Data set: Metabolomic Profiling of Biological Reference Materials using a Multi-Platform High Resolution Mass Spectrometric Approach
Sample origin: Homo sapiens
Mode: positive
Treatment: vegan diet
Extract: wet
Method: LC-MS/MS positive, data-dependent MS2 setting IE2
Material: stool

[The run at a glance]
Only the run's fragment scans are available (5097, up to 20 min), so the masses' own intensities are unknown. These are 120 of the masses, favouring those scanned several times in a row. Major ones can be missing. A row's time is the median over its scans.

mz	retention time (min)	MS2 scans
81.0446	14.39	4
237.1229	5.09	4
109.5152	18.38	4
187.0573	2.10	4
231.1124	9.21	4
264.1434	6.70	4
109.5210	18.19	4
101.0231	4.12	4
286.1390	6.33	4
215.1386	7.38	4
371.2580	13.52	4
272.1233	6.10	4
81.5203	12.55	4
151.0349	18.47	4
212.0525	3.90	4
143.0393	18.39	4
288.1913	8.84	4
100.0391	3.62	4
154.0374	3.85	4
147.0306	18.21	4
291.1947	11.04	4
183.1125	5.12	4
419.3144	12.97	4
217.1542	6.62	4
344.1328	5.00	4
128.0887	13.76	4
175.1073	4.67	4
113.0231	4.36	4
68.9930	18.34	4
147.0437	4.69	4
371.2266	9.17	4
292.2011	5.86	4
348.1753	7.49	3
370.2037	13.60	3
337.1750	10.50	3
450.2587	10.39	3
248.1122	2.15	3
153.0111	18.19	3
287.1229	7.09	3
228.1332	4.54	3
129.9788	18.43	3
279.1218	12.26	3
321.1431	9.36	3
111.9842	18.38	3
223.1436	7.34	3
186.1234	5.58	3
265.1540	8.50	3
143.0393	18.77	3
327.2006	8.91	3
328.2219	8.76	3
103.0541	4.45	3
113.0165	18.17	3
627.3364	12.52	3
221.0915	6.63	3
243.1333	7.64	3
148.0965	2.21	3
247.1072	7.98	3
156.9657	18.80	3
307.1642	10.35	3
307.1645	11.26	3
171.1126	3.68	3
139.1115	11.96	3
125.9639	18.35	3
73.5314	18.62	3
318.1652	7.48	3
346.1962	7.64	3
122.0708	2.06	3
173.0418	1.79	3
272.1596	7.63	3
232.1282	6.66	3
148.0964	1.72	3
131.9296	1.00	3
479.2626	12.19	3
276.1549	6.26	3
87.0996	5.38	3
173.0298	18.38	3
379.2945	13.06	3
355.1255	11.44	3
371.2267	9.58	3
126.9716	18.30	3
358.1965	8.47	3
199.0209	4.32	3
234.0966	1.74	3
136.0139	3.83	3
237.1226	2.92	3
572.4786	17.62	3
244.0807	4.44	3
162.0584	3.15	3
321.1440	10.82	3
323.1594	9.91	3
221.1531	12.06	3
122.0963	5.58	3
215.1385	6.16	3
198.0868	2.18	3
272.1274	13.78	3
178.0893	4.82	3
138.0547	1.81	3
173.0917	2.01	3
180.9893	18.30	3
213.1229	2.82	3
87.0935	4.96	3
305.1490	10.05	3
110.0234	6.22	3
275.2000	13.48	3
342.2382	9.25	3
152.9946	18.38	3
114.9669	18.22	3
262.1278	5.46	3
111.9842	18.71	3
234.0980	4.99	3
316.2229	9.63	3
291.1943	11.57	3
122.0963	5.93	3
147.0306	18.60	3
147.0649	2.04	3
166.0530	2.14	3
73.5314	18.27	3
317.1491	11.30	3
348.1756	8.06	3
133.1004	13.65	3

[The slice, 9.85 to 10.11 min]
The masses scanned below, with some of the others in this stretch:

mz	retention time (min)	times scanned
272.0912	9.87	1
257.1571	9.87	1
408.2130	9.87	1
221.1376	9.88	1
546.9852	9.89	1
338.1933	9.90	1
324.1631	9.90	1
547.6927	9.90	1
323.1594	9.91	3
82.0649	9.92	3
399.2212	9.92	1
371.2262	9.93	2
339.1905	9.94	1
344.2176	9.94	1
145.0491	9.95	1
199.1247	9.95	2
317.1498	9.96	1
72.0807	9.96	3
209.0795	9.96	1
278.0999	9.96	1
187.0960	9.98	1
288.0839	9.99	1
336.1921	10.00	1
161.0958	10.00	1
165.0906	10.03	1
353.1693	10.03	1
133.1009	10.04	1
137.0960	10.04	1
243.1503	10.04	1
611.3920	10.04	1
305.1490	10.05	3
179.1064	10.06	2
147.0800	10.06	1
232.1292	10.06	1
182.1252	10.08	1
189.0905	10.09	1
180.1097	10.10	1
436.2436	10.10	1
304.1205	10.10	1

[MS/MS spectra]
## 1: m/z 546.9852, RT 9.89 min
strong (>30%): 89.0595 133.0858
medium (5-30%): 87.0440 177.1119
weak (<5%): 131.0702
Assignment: Fragments with one fitting formula: 133.0858 C6H13O3+, 89.0595 C4H9O2+, 87.0440 C4H7O2+. Commonly read as 133.0858 (polyethylene glycol unit), 89.0595 (polyethylene glycol unit), though other structures fit.

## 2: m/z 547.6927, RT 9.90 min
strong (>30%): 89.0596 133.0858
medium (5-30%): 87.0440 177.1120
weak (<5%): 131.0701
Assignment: Fragments with one fitting formula: 133.0858 C6H13O3+, 89.0596 C4H9O2+, 87.0440 C4H7O2+. Commonly read as 133.0858 (polyethylene glycol unit), 89.0596 (polyethylene glycol unit), though other structures fit.

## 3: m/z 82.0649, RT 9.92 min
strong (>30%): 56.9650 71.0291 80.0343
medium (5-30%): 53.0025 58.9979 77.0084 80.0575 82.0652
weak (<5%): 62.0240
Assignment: The ion is C5H8N+. This ion alone may not settle the call. Much of the strong signal is not assigned to this ion.

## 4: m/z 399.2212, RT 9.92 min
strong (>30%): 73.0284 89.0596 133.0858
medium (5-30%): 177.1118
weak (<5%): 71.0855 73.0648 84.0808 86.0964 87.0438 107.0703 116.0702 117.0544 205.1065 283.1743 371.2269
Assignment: Ion C17H35O10+, likely [M+H]+ of C17H34O10; structure open.
Assigned peaks:
73.0284 = C3H5O2+
89.0596 = C4H9O2+
107.0703 = C4H11O3+
117.0544 = C5H9O3+
133.0858 = C6H13O3+
177.1118 = C8H17O4+
Possible structures for C17H34O10 [M+H]+ (probability):
O=COCCOCCOCCOCCOCCOCCOCCOCCO (in silico), p=17%
O=C(O)CCOCCOCCOCCOCCOCCOCCOCCO, p=15%
none of these, p=68%

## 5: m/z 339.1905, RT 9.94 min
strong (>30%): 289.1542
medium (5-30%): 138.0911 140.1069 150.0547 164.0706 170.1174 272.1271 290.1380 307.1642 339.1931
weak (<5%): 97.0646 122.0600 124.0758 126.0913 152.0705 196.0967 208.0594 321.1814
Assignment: Best ion formula, uncertain: C17H27N2O5+.
Assigned peaks:
138.0911 = C8H12NO+
140.1069 = C8H14NO+
150.0547 = C8H8NO2+
164.0706 = C9H10NO2+
170.1174 = C9H16NO2+
272.1271 = C16H18NO3+
289.1542 = C16H21N2O3+
290.1380 = C16H20NO4+
307.1642 = C16H23N2O4+
321.1814 = C17H25N2O4+
339.1931 = precursor

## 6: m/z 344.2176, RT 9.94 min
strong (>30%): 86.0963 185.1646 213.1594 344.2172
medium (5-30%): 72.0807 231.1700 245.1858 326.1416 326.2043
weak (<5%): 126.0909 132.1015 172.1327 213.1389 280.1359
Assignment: Best ion formula, uncertain: C16H30N3O5+.
Assigned peaks:
72.0807 = C4H10N+
86.0963 = C5H12N+
132.1015 = C6H14NO2+
185.1646 = C10H21N2O+
213.1594 = C11H21N2O2+
231.1700 = C11H23N2O3+
245.1858 = C12H25N2O3+
344.2172 = precursor

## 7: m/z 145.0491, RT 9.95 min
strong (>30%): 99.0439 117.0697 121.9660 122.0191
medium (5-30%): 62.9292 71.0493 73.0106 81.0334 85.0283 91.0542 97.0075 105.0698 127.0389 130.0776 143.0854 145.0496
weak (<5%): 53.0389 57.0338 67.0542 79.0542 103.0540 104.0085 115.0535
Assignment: The ion is C6H9O4+.

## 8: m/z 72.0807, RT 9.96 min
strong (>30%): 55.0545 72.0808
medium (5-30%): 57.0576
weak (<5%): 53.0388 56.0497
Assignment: Ion C4H10N+, likely [M+H]+ of C4H9N; structure open.
Assigned peaks:
55.0545 = C4H7+
72.0808 = precursor
Possible structures (probability):
Pyrrolidine, C1CCNC1 as [M+H]+, p=19%
1-amino-2-methylpropan-2-ol, CC(C)(O)CN as [M+H-H2O]+, p=5%
none of these, p=76%

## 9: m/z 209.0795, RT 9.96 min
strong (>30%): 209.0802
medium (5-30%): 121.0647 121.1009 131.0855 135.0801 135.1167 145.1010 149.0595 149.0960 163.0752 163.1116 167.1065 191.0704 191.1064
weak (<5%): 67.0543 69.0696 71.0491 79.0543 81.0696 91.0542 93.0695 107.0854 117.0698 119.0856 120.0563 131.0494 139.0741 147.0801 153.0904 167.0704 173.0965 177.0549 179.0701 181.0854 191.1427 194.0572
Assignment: Best ion formula, uncertain: C11H13O4+. The call may need more than this one scan.
Assigned peaks:
67.0543 = C5H7+
71.0491 = C4H7O+
79.0543 = C6H7+
81.0696 = C6H9+
93.0695 = C7H9+
107.0854 = C8H11+
117.0698 = C9H9+
119.0856 = C9H11+
121.0647 = C8H9O+
121.1009 = C9H13+
131.0494 = C9H7O+
131.0855 = C10H11+
135.0801 = C9H11O+
149.0595 = C9H9O2+
163.0752 = C10H11O2+
167.0704 = C9H11O3+
177.0549 = C10H9O3+
179.0701 = C10H11O3+
181.0854 = C10H13O3+
191.0704 = C11H11O3+
209.0802 = precursor

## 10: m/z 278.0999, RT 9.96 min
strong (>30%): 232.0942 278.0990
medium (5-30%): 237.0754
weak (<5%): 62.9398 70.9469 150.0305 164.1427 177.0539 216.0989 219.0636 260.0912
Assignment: Ion C12H17NNaO5+, likely [M+Na]+ of C12H17NO5; structure open.
Assigned peaks:
177.0539 = C10H9O3+
216.0989 = C11H15NNaO2+
232.0942 = C11H15NNaO3+
237.0754 = C12H13O5+
278.0990 = precursor

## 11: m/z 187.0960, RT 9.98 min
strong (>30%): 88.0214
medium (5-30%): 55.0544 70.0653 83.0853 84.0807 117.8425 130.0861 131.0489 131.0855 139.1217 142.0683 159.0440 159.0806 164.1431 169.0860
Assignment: Neutral losses: H2O to 169.0860. Fragments with one fitting formula: 169.0860 C9H13O3+, 130.0861 C6H12NO2+, 84.0807 C5H10N+, 83.0853 C6H11+, 70.0653 C4H8N+, 55.0544 C4H7+. Commonly read as 84.0807 (lysine or pipecolate immonium), though other structures fit.

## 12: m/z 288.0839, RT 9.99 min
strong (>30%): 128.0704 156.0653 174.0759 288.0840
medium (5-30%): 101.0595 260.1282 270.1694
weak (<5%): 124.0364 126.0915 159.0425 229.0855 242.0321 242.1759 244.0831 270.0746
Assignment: Best ion formula, uncertain: C13H15NNaO5+. This scan alone may not settle the call.
Assigned peaks:
101.0595 = C5H9O2+
128.0704 = C6H10NO2+
156.0653 = C7H10NO3+
174.0759 = C7H12NO4+
288.0840 = precursor
Possible structures for C13H15NO5 [M+Na]+ (probability):
2-[2-(1,3-oxazolidin-2-yl)ethoxycarbonyl]benzoic acid, O=C(O)c1ccccc1C(=O)OCCC1NCCO1, p=16%
CCC1(O)CON(C(=O)c2ccccc2C(=O)O)C1, p=6%
2-(1-carboxybutylcarbamoyl)benzoic acid, CCCC(NC(=O)c1ccccc1C(=O)O)C(=O)O, p=4%
2-[(1-ethoxy-1-oxopropan-2-yl)carbamoyl]benzoic acid, CCOC(=O)C(C)NC(=O)c1ccccc1C(=O)O, p=3%
none of these, p=71%

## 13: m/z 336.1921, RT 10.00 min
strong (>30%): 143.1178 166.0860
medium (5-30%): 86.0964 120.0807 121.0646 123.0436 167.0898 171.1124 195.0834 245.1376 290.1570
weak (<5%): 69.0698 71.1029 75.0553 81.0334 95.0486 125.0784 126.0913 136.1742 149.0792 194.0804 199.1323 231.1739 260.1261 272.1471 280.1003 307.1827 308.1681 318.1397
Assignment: Ion C17H26N3O4+, likely [M+H]+ of C17H25N3O4; structure open.
Assigned peaks:
75.0553 = C2H7N2O+
86.0964 = C5H12N+
120.0807 = C8H10N+
121.0646 = C8H9O+
123.0436 = C7H7O2+
143.1178 = C7H15N2O+
166.0860 = C9H12NO2+
171.1124 = C8H15N2O2+
Possible structures for C17H25N3O4 [M+H]+ (probability):
Gly-Ile-Phe, CCC(C)C(NC(=O)CN)C(=O)NC(Cc1ccccc1)C(=O)O, p=49%
Gly-Leu-Phe, CC(C)CC(NC(=O)CN)C(=O)NC(Cc1ccccc1)C(=O)O, p=25%
none of these, p=26%

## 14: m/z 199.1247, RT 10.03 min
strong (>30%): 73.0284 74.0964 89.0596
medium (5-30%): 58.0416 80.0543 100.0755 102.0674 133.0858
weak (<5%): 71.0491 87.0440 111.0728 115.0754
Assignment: Fragments with one fitting formula: 74.0964 C4H12N+.

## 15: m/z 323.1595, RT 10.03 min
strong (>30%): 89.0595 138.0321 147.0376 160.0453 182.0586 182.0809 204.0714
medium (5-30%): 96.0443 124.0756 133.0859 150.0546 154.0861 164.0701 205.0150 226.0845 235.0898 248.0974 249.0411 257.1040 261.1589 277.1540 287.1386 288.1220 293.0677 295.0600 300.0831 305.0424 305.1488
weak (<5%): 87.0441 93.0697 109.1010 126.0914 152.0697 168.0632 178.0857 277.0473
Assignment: The ion is C16H23N2O5+. This ion alone may not settle the call.

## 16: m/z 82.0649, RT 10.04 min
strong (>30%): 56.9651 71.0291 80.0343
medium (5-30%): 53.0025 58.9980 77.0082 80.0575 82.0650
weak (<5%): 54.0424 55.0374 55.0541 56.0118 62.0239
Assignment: The ion is C5H8N+. This ion alone may not settle the call. Much of the strong signal is not assigned to this ion.

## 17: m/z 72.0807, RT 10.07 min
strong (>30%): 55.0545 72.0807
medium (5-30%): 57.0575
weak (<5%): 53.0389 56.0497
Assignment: Ion C4H10N+, likely [M+H]+ of C4H9N; structure open.
Assigned peaks:
55.0545 = C4H7+
72.0807 = precursor
Possible structures (probability):
Pyrrolidine, C1CCNC1 as [M+H]+, p=38%
1-amino-2-methylpropan-2-ol, CC(C)(O)CN as [M+H-H2O]+, p=5%
none of these, p=57%

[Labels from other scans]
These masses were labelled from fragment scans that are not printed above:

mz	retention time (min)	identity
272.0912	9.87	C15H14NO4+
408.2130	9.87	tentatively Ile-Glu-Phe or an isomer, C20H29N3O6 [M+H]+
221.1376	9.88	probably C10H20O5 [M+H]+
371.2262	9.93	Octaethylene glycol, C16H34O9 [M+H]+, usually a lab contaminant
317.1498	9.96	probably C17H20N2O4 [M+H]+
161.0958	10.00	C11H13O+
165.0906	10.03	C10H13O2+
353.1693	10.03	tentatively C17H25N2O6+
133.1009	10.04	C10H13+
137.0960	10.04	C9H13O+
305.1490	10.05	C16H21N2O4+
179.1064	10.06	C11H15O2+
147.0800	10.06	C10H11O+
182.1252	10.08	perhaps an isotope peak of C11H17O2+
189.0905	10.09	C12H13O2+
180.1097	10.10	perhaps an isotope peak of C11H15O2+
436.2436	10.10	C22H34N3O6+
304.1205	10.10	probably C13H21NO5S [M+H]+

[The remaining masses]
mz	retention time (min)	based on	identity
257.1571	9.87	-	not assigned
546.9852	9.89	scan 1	not assigned
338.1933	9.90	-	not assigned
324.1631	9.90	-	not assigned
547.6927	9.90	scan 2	not assigned
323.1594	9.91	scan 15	probably C16H23N2O5+
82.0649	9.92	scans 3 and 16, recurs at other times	probably C5H8N+ (the spectrum may be mixed) (perhaps background, or a peak's tail)
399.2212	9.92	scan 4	probably C17H34O10 [M+H]+
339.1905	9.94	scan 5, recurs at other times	tentatively C17H27N2O5+ (perhaps background, or a peak's tail)
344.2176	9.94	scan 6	tentatively C16H30N3O5+
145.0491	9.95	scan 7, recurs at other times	probably C6H9O4+ (perhaps background, or a peak's tail)
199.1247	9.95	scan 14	not assigned
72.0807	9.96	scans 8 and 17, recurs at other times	probably C4H9N [M+H]+ (perhaps background, or a peak's tail)
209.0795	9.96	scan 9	tentatively C11H13O4+
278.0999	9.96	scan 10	probably C12H17NO5 [M+Na]+
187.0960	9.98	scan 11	not assigned
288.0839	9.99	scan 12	tentatively C13H15NNaO5+
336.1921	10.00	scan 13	probably C17H25N3O4 [M+H]+
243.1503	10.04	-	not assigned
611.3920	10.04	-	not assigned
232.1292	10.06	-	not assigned